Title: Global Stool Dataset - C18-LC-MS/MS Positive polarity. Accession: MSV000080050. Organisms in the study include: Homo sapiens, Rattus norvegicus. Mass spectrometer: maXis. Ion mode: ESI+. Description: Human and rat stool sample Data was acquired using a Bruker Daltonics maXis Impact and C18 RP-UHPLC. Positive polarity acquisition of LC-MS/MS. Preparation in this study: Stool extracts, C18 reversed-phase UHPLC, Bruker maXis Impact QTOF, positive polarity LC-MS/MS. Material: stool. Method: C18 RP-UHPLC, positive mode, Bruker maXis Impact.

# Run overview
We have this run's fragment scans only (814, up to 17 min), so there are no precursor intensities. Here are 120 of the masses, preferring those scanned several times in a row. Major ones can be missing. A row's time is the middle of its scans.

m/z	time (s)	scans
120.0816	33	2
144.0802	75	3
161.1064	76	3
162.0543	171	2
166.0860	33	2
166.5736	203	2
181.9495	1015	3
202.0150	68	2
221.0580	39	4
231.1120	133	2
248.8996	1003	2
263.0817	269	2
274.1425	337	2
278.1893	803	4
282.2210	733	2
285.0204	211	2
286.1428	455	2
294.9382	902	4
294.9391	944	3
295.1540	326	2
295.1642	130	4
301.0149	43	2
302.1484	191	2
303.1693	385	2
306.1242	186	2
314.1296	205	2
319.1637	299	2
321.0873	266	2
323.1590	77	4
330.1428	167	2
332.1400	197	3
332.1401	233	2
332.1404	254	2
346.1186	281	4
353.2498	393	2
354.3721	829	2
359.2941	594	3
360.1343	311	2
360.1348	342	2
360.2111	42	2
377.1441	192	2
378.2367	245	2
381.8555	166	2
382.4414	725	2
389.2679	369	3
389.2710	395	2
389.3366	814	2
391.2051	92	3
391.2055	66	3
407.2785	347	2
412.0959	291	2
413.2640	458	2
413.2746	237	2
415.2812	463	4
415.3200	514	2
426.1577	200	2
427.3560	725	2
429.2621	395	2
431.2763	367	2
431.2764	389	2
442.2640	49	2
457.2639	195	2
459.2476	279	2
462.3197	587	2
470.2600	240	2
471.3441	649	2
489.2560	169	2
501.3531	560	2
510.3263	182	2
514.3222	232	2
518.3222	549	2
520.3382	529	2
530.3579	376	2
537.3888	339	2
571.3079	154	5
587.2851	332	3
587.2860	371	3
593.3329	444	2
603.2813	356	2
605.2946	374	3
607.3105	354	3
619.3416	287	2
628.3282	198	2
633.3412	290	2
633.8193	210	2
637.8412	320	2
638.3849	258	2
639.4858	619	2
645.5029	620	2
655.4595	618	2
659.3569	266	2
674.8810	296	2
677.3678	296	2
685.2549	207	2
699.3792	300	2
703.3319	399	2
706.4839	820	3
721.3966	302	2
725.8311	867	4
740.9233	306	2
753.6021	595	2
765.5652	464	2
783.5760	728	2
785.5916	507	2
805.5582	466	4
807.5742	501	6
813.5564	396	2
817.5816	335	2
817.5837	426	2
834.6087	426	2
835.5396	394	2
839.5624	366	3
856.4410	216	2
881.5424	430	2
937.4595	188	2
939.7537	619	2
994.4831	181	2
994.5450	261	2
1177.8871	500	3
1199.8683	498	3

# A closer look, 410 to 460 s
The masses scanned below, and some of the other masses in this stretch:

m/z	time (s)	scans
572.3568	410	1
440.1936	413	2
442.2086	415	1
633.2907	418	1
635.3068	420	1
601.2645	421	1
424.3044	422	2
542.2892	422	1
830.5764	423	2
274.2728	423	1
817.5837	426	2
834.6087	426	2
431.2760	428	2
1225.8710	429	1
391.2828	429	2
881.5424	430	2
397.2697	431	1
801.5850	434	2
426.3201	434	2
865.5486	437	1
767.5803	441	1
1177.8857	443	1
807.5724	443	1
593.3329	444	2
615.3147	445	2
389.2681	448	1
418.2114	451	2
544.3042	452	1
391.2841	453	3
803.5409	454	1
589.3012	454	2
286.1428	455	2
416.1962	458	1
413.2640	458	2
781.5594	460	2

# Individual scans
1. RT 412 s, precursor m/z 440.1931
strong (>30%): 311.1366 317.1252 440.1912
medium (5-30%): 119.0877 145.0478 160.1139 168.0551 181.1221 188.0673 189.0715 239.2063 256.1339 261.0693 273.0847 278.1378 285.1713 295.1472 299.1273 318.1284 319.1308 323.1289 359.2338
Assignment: Neutral losses: C6H10O5 to 278.1378.

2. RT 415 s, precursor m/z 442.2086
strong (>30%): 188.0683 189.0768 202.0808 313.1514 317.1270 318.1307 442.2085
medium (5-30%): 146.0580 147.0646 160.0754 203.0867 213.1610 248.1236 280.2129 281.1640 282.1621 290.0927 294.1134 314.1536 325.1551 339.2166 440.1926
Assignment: Best ion formula, uncertain: C25H29N3NaO3+. A better scan would help confirm this. Confidence 0.77.
Assigned peaks:
  160.0754 = C10H10NO+
  188.0683 = C9H11NNaO2+
  189.0768 = C11H11NO2+•
  248.1236 = C12H19NNaO3+
  281.1640 = C18H21N2O+
  290.0927 = C19H14O3+•
  314.1536 = C22H20NO+
  339.2166 = C22H29NO2+•
  442.2085 = precursor

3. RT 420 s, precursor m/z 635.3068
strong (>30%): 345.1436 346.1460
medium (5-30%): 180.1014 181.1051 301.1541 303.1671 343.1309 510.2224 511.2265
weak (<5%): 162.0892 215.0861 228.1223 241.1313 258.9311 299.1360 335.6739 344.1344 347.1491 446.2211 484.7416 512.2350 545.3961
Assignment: C34H43N4O8+; most likely C34H42N4O8 as [M+H]+. No structure assigned. Confidence 0.82.
Assigned peaks:
  180.1014 = C10H14NO2+
  301.1541 = C17H21N2O3+
  303.1671 = C17H23N2O3+
  343.1309 = C23H19O3+
  345.1436 = C18H21N2O5+

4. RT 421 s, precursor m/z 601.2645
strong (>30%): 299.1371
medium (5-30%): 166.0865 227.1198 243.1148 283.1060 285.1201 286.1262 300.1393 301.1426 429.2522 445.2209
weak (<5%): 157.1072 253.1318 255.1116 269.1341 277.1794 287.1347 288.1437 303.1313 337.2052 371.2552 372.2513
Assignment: Best ion formula, uncertain: C33H37N4O7+. Confidence 0.52.
Assigned peaks:
  243.1148 = C19H15+
  253.1318 = C16H17N2O+
  255.1116 = C15H15N2O2+
  269.1341 = C9H21N2O7+
  283.1060 = C16H15N2O3+
  285.1201 = C16H17N2O3+
  286.1262 = C13H20NO6+
  288.1437 = C13H22NO6+
  299.1371 = C17H19N2O3+
  303.1313 = C16H19N2O4+
  429.2522 = C28H33N2O2+
Ranked candidates for C33H36N4O7 [M+H]+:
  C=CC1=C(C)C(=Cc2[nH]c(Cc3[nH]c(C=C4NC(=O)C(C)=C4C=C)c(C)c3CCC(=O)O)c(CCC(=O)O)c2C)N(O)C1=O (0.05)
  C=CC1=C(C)C(=Cc2[nH]c(CC3=C(CCC(=O)O)C4(C)OC5(C=C4N3)NC(=O)C(C)=C5C=C)c(CCC(=O)O)c2C)NC1=O (0.04)
  C=CC1=C(C)C(=O)NC1=Cc1[nH]c(CC2=C(CCC(=O)O)C3(C)OC4(C=C3N2)NC(=O)C(C=C)=C4C)c(CCC(=O)O)c1C (0.03)
  C=CC1=C(C)C(=Cc2[nH]c(Cc3[nH]c(C=C4NC(=O)C(C)=C4C=C)c(C)c3CCC(=O)O)c(CCC(=O)O)c2C)[NH+]([O-])C1=O (0.03)
  something else (0.85)

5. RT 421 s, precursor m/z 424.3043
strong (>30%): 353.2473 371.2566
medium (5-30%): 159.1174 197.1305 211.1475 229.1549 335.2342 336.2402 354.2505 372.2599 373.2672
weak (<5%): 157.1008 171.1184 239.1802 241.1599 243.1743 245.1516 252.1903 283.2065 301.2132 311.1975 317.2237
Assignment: Tentatively 3-alpha-7-beta-12-keto, CC(CCC(=O)O)C1CCC2C3C(O)CC4CC(O)CCC4(C)C3CC(=O)C12C or a related isomer (C24H38O5, [M+NH4]+). A better scan would help confirm this. Confidence 0.60.
Assigned peaks:
  157.1008 = C12H13+
  197.1305 = C15H17+
  211.1475 = C16H19+
  311.1975 = C21H27O2+
  335.2342 = C24H31O+
  353.2473 = C24H33O2+
  371.2566 = C24H35O3+ (2 H2O + NH3 lost)
Ranked candidates for C24H38O5 [M+NH4]+:
  3-alpha-7-beta-12-keto, CC(CCC(=O)O)C1CCC2C3C(O)CC4CC(O)CCC4(C)C3CC(=O)C12C (0.38)
  6alpha,7alpha-Dihydroxy-3-oxo-5beta-cholan-24-oic Acid, CC(CCC(=O)O)C1CCC2C3C(O)C(O)C4CC(=O)CCC4(C)C3CCC12C (0.10)
  6beta,12alpha-Dihydroxy-3-oxo-5beta-cholan-24-oic Acid, CC(CCC(=O)O)C1CCC2C3CC(O)C4CC(=O)CCC4(C)C3CC(O)C12C (0.04)
  CC(CCC(=O)O)C1CCC2C3CCC4CC(O)CC(=O)C4(C)C3CC(O)C12C (0.03)
  CC(CCC(=O)O)C1CCC2C3OC(=O)CC4CC(O)CCC4(C)C3CCC12C (0.03)
  something else (0.42)

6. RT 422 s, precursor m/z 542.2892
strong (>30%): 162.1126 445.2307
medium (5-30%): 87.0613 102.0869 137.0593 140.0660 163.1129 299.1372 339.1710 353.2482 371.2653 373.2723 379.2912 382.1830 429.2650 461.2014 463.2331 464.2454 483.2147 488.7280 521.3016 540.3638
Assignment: Neutral losses: C3H9N to 483.2147.

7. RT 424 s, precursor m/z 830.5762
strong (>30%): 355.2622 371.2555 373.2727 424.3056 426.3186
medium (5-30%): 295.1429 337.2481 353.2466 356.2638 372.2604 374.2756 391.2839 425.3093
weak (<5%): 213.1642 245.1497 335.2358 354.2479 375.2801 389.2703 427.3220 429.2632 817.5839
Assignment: Elutes with scan 5, and together they fit one molecule, C24H38O5, as [M+NH4]+ there and [2M+NH4]+ here. That would make the ion C48H80NO10+.
Assigned peaks:
  353.2466 = C24H33O2+
  355.2622 = C24H35O2+
  371.2555 = C24H35O3+
  373.2727 = C24H37O3+
  391.2839 = C24H39O4+
  424.3056 = C24H42NO5+
  426.3186 = C24H44NO5+

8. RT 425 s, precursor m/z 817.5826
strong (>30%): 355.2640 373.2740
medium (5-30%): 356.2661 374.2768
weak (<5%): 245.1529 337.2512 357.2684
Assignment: The ion is C48H81O10+.

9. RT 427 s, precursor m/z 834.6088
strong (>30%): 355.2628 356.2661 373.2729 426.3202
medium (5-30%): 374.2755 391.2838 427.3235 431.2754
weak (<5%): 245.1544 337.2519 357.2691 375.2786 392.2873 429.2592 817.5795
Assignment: The ion is C48H84NO10+. Confidence 0.97.
Assigned peaks:
  355.2628 = C24H35O2+
  373.2729 = C24H37O3+
  391.2838 = C24H39O4+
  426.3202 = C24H44NO5+
  431.2754 = C26H39O5+

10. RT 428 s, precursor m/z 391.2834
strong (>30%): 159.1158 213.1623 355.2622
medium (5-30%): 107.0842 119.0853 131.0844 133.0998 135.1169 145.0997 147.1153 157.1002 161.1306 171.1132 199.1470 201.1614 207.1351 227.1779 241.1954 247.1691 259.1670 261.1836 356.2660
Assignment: C24H39O4+; most likely C24H38O4 as [M+H]+. No structure assigned. Confidence 0.78.
Assigned peaks:
  107.0842 = C8H11+
  119.0853 = C9H11+
  131.0844 = C10H11+
  133.0998 = C10H13+
  135.1169 = C10H15+
  145.0997 = C11H13+
  147.1153 = C11H15+
  157.1002 = C12H13+
  159.1158 = C12H15+
  161.1306 = C12H17+
  199.1470 = C15H19+
  201.1614 = C15H21+
  213.1623 = C16H21+
  227.1779 = C17H23+
  247.1691 = C16H23O2+
  259.1670 = C17H23O2+
  261.1836 = C17H25O2+
  355.2622 = C24H35O2+ (2 H2O lost)
Ranked candidates:
  CC(CCC(=O)O)C1CCC2C3CC(=O)C4CC(O)CCC4(C)C3CCC12C as [M+H]+ (0.16)
  3beta,7beta-Dihydroxychol-5-en-24-oic Acid, CC(CCC(=O)O)C1CCC2C3C(O)C=C4CC(O)CCC4(C)C3CCC12C as [M+H]+ (0.06)
  Muricholic acid, CC(CCC(=O)O)C1CCC2C3C(O)C(O)C4CC(O)CCC4(C)C3CCC12C as [M+H-H2O]+ (0.04)
  12alpha-hydroxy-3-oxo-5beta-cholan-24-oate, CC(CCC(=O)O)C1CCC2C3CCC4CC(=O)CCC4(C)C3CC(O)C12C as [M+H]+ (0.04)
  something else (0.70)

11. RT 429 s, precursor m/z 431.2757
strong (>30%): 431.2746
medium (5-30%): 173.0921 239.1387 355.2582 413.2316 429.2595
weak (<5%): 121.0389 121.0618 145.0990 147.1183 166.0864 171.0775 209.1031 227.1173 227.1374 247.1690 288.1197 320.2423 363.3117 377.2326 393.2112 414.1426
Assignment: Best ion formula, uncertain: C24H40NaO5+.

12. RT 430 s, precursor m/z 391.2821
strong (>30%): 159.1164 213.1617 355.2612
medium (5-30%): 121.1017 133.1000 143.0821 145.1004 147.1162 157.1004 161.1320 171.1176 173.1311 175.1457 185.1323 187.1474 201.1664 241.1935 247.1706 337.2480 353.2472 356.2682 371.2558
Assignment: The ion is C24H39O4+. Confidence 1.00.
Assigned peaks:
  133.1000 = C10H13+
  145.1004 = C11H13+
  147.1162 = C11H15+
  157.1004 = C12H13+
  159.1164 = C12H15+
  161.1320 = C12H17+
  173.1311 = C13H17+
  185.1323 = C14H17+
  187.1474 = C14H19+
  213.1617 = C16H21+
  241.1935 = C18H25+
  355.2612 = C24H35O2+ (2 H2O lost)
  356.2682 = C24H36O2+•

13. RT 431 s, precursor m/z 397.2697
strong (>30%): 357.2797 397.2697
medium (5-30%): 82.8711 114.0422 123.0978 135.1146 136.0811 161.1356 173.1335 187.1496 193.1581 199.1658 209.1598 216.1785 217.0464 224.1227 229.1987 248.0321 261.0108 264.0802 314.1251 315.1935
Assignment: Best ion formula, uncertain: C24H38NaO3+. A better scan would help confirm this.

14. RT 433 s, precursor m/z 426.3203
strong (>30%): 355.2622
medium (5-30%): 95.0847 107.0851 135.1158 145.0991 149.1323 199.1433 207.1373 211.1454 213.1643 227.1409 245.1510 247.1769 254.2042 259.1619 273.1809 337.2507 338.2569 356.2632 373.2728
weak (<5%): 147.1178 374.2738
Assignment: cholic acid, CC(CCC(=O)O)C1CCC2C3C(O)CC4CC(O)CCC4(C)C3CC(O)C12C or a close isomer (C24H40O5, [M+NH4]+). Confidence 0.95. Class: Steroids and steroid derivatives.
Assigned peaks:
  95.0847 = C7H11+
  107.0851 = C8H11+
  135.1158 = C10H15+
  149.1323 = C11H17+
  207.1373 = C13H19O2+
  227.1409 = C16H19O+
  337.2507 = C24H33O+
  355.2622 = C24H35O2+
  373.2728 = C24H37O3+ (2 H2O + NH3 lost)
Ranked candidates for C24H40O5 [M+NH4]+:
  cholic acid, CC(CCC(=O)O)C1CCC2C3C(O)CC4CC(O)CCC4(C)C3CC(O)C12C (0.43)
  Muricholic acid, CC(CCC(=O)O)C1CCC2C3C(O)C(O)C4CC(O)CCC4(C)C3CCC12C (0.10)
  CC(CCC(=O)O)C1C(O)CC2C3C(O)CC4CCCCC4(C)C3CC(O)C21C (0.07)
  CC(CCC(=O)O)C1CC(O)C2C3CCC4CC(O)CCC4(C)C3C(O)CC12C (0.05)
  1,3,12-Trihydroxycholan-24-oic acid, CC(CCC(=O)O)C1CCC2C3CCC4CC(O)CC(O)C4(C)C3CC(O)C12C (0.04)
  something else (0.31)

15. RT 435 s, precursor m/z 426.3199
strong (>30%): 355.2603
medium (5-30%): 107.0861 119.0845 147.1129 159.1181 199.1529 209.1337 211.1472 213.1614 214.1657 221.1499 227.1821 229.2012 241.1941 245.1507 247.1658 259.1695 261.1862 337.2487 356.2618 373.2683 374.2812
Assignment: C24H44NO5+; most likely C24H40O5 as [M+NH4]+. No structure assigned. Confidence 0.93. Class: Steroids and steroid derivatives.
Assigned peaks:
  119.0845 = C9H11+
  211.1472 = C16H19+
  213.1614 = C16H21+
  337.2487 = C24H33O+
  355.2603 = C24H35O2+
Ranked candidates for C24H40O5 [M+NH4]+:
  Muricholic acid, CC(CCC(=O)O)C1CCC2C3C(O)C(O)C4CC(O)CCC4(C)C3CCC12C (0.28)
  cholic acid, CC(CCC(=O)O)C1CCC2C3C(O)CC4CC(O)CCC4(C)C3CC(O)C12C (0.15)
  CC(CCC(=O)O)C1CC(O)C2C3CCC4CC(O)CCC4(C)C3C(O)CC12C (0.05)
  CC(CCC(=O)O)C1CCC2C3C(O)CC4CC(O)CCC4(C)C3C(O)CC12C (0.04)
  something else (0.48)

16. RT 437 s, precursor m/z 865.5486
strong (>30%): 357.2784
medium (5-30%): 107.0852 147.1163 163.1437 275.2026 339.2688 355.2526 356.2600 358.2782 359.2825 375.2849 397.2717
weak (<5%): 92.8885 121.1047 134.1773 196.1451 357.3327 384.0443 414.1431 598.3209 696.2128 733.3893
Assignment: Fragments with one fitting formula: 147.1163 C11H15+, 107.0852 C8H11+.

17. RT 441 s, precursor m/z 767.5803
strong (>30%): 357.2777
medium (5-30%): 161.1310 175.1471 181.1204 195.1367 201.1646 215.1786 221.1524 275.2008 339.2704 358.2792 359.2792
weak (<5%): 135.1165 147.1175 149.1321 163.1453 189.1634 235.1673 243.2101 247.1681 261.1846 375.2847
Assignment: C48H79O7+; most likely C48H78O7 as [M+H]+. No structure assigned. Confidence 0.89.
Assigned peaks:
  149.1321 = C11H17+
  161.1310 = C12H17+
  175.1471 = C13H19+
  181.1204 = C11H17O2+
  189.1634 = C14H21+
  195.1367 = C12H19O2+
  215.1786 = C16H23+
  221.1524 = C14H21O2+
  243.2101 = C18H27+
  247.1681 = C16H23O2+
  261.1846 = C17H25O2+
  275.2008 = C18H27O2+
  357.2777 = C24H37O2+
  359.2792 = C20H39O5+
Ranked candidates for C48H78O7 [M+H]+:
  CC(CCC(=O)OC1CCC2(C)C(C1)CC(O)C1C2CCC2(C)C(C(C)CCC(=O)O)CCC12)C1CCC2C3C(O)CC4CC(O)CCC4(C)C3CCC12C (0.12)
  CC(CCC(=O)OC1CCC2(C)C(CCC3C2CC(O)C2(C)C(C(C)CCC(=O)O)CCC32)C1)C1CCC2C3CCC4CC(O)CCC4(C)C3CC(O)C12C (0.08)
  CC(CCC(=O)O)C1CCC2C3C(O)CC4CC(OC(=O)CCC(C)C5CCC6C7CCC8CC(O)CCC8(C)C7CC(O)C56C)CCC4(C)C3CCC12C (0.03)
  CC(CCC(=O)OC1CCC2(C)C(C1)CC(O)C1C2CCC2(C)C(C(C)CCC(=O)O)CCC12)C1CCC2C3CC(O)C4CC(O)CCC4(C)C3CCC12C (0.03)
  CC(CCC(=O)OC1CC2CC(O)CCC2(C)C2CCC3(C)C(C(C)CCC(=O)O)CCC3C12)C1CCC2C3C(O)CC4CC(O)CCC4(C)C3CCC12C (0.03)
  something else (0.71)

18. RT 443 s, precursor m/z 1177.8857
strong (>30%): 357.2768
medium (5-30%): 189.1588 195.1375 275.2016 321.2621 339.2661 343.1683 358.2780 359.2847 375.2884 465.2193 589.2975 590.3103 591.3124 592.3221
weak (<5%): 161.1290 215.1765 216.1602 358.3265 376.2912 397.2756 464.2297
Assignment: Best ion formula, uncertain: C71H122N2O9P+. Confidence 0.59.
Assigned peaks:
  189.1588 = C9H21N2O2+
  195.1375 = C12H19O2+
  321.2621 = C17H37O5+
  357.2768 = C24H37O2+

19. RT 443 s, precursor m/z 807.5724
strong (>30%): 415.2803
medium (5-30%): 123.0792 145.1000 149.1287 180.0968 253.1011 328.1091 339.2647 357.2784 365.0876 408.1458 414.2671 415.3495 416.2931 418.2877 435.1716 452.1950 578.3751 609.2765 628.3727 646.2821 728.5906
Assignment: Best ion formula, uncertain: C48H80NaO8+. Confidence 0.52.
Assigned peaks:
  123.0792 = C8H11O+
  145.1000 = C11H13+
  253.1011 = C20H13+
  357.2784 = C24H37O2+
  728.5906 = C46H80O6+•

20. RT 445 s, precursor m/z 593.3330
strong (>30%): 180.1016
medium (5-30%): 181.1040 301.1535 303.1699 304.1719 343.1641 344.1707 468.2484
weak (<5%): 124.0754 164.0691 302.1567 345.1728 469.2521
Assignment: C33H45N4O6+; most likely C33H44N4O6 as [M+H]+. No structure assigned. Confidence 0.98.
Assigned peaks:
  124.0754 = C7H10NO+
  180.1016 = C10H14NO2+
  301.1535 = C17H21N2O3+
  303.1699 = C17H23N2O3+
  343.1641 = C19H23N2O4+
  344.1707 = C19H24N2O4+•
Ranked candidates for C33H44N4O6 [M+H]+:
  Urobilinogen, CCC1=C(C)C(Cc2[nH]c(Cc3[nH]c(CC4NC(=O)C(C)=C4CC)c(C)c3CCC(=O)O)c(CCC(=O)O)c2C)NC1=O (0.47)
  CCC1=C(C)C(Cc2[nH]c(Cc3[nH]c(CC4NC(=O)C(CC)=C4C)c(C)c3CCC(=O)O)c(CCC(=O)O)c2C)NC1=O (0.14)
  something else (0.39)

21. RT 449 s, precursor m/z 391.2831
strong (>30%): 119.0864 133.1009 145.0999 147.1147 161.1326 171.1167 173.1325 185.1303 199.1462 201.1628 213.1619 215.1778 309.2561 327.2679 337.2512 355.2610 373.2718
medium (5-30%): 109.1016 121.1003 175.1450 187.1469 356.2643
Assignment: Neutral formula C24H38O4 ([M+H]+); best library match 12-Ketolithocholic acid, SMILES CC(CCC(=O)O)C1CCC2C3CCC4CC(O)CCC4(C)C3CC(=O)C12C.
Assigned peaks:
  121.1003 = C9H13+
  133.1009 = C10H13+
  145.0999 = C11H13+
  161.1326 = C12H17+
  171.1167 = C13H15+
  173.1325 = C13H17+
  185.1303 = C14H17+
  187.1469 = C14H19+
  199.1462 = C15H19+
  201.1628 = C15H21+
  213.1619 = C16H21+
  215.1778 = C16H23+
  309.2561 = C23H33+
  327.2679 = C23H35O+ (CH2O2 + H2O lost)
  337.2512 = C24H33O+ (3 H2O lost)
  355.2610 = C24H35O2+ (2 H2O lost)
  373.2718 = C24H37O3+ (H2O lost)

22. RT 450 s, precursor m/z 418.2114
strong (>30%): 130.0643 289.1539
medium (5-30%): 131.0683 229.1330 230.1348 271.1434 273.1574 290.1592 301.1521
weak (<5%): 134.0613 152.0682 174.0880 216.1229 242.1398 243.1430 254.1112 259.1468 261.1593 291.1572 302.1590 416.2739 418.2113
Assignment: C25H28N3O3+; most likely C25H27N3O3 as [M+H]+. No structure assigned. Confidence 0.87.
Assigned peaks:
  130.0643 = C9H8N+
  229.1330 = C14H17N2O+
  271.1434 = C16H19N2O2+
  273.1574 = C16H21N2O2+
  289.1539 = C16H21N2O3+
  301.1521 = C17H21N2O3+
  418.2113 = precursor

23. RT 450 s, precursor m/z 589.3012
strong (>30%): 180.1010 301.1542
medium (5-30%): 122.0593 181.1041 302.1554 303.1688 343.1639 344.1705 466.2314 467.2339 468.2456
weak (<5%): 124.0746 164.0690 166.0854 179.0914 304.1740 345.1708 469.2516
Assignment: C33H41N4O6+; most likely C33H40N4O6 as [M+H]+. No structure assigned. Confidence 0.99.
Assigned peaks:
  122.0593 = C7H8NO+
  124.0746 = C7H10NO+
  180.1010 = C10H14NO2+
  301.1542 = C17H21N2O3+
  303.1688 = C17H23N2O3+
  343.1639 = C19H23N2O4+
  344.1705 = C19H24N2O4+•
  466.2314 = C26H32N3O5+
  468.2456 = C26H34N3O5+
Ranked candidates for C33H40N4O6 [M+H]+:
  C=CC1=C(C)C(Cc2[nH]c(Cc3[nH]c(CC4NC(=O)C(C)=C4C=C)c(C)c3CCC(=O)O)c(CCC(=O)O)c2C)NC1=O (0.40)
  C=CC1=C(C)C(Cc2[nH]c(Cc3[nH]c(CC4NC(=O)C(C=C)=C4C)c(C)c3CCC(=O)O)c(CCC(=O)O)c2C)NC1=O (in silico) (0.03)
  something else (0.57)

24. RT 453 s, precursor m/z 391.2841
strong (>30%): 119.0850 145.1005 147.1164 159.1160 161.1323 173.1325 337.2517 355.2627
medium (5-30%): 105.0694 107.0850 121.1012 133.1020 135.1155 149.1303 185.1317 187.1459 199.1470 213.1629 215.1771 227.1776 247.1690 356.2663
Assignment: The ion is C24H39O4+. Confidence 1.00.
Assigned peaks:
  105.0694 = C8H9+
  107.0850 = C8H11+
  119.0850 = C9H11+
  121.1012 = C9H13+
  135.1155 = C10H15+
  145.1005 = C11H13+
  147.1164 = C11H15+
  159.1160 = C12H15+
  161.1323 = C12H17+
  173.1325 = C13H17+
  185.1317 = C14H17+
  187.1459 = C14H19+
  199.1470 = C15H19+
  213.1629 = C16H21+
  215.1771 = C16H23+
  227.1776 = C17H23+
  247.1690 = C16H23O2+
  337.2517 = C24H33O+ (3 H2O lost)
  355.2627 = C24H35O2+ (2 H2O lost)

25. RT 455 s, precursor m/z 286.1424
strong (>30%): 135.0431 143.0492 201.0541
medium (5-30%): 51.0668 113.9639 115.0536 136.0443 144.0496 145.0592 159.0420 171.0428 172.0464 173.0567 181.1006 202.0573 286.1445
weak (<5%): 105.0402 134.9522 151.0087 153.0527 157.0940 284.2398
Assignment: The ion is C17H20NO3+. A better scan would help confirm this. Confidence 0.98.
Assigned peaks:
  115.0536 = C9H7+
  135.0431 = C8H7O2+
  143.0492 = C10H7O+
  153.0527 = C8H9O3+
  171.0428 = C11H7O2+
  181.1006 = C14H13+
  201.0541 = C12H9O3+ (C5H11N lost)
  286.1445 = precursor

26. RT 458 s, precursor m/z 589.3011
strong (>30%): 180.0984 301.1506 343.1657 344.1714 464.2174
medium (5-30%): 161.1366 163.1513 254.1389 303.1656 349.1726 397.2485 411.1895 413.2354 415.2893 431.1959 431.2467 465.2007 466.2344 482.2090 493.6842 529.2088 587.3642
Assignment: C33H41N4O6+; most likely C33H40N4O6 as [M+H]+. No structure assigned. Confidence 0.76.
Assigned peaks:
  254.1389 = C16H18N2O+•
  303.1656 = C12H23N4O5+
  344.1714 = C19H24N2O4+•
  349.1726 = C18H25N2O5+
  411.1895 = C23H27N2O5+
  413.2354 = C19H33N4O6+
  431.2467 = C31H31N2+
  466.2344 = C31H32NO3+
  482.2090 = C31H30O5+•
Ranked candidates for C33H40N4O6 [M+H]+:
  C=CC1=C(C)C(CC2=NC(=Cc3[nH]c(CC4NC(=O)C(C)=C4CC)c(C)c3CCC(=O)O)C(CCC(=O)O)=C2C)NC1=O (0.26)
  something else (0.74)

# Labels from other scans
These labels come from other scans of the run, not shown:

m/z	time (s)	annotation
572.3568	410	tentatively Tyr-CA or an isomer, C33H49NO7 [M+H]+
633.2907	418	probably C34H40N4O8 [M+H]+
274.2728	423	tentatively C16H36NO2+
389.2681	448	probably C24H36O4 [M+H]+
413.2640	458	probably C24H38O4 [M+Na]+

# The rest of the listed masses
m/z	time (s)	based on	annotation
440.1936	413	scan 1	unlabelled
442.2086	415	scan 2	tentatively C25H29N3NaO3+
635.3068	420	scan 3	probably C34H42N4O8 [M+H]+
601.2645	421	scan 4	tentatively C33H37N4O7+
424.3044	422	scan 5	tentatively 3-alpha-7-beta-12-keto or an isomer, C24H38O5 [M+NH4]+
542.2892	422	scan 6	unlabelled
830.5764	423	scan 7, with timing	probably [2M+NH4]+ of the molecule that gives 424.3044 (tentatively 3-alpha-7-beta-12-keto or an isomer)
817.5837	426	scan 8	probably C48H81O10+
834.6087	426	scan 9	C48H84NO10+
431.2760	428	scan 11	tentatively C24H40NaO5+
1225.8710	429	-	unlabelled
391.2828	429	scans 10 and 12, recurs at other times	probably C24H38O4 [M+H]+ (perhaps background, or a peak's tail)
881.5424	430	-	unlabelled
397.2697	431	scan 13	tentatively C24H38NaO3+
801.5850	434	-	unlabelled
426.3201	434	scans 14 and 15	cholic acid or an isomer, C24H40O5 [M+NH4]+
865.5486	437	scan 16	unlabelled
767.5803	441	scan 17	probably C48H78O7 [M+H]+
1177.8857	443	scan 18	tentatively C71H122N2O9P+
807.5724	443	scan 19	tentatively C48H80NaO8+
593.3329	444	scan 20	probably C33H44N4O6 [M+H]+
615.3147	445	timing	probably [M+Na]+ of the molecule that gives 593.3329 (C33H44N4O6)
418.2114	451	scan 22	probably C25H27N3O3 [M+H]+
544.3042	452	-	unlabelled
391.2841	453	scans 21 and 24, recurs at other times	putatively 12-Ketolithocholic acid, C24H38O4 [M+H]+ (perhaps background, or a peak's tail)
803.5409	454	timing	probably [2M+Na]+ of the molecule that gives 413.2640 (C24H38O4)
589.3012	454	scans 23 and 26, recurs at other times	probably C33H40N4O6 [M+H]+ (perhaps background, or a peak's tail)
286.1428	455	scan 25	probably C17H20NO3+
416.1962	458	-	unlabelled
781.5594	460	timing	probably [2M+H]+ of the molecule that gives 413.2640 (C24H38O4)

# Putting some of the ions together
- At 422 s, 2 masses probably come from one molecule, tentatively 3-alpha-7-beta-12-keto or an isomer (C24H38O5): 424.3044 [M+NH4]+ and 830.5764 [2M+NH4]+.
- At 444 s, 2 masses probably come from one molecule, C33H44N4O6: 593.3329 [M+H]+ and 615.3147 [M+Na]+.
- At 458 s, 3 masses probably come from one molecule, C24H38O4: 413.2640 [M+Na]+, 781.5594 [2M+H]+ and 803.5409 [2M+Na]+.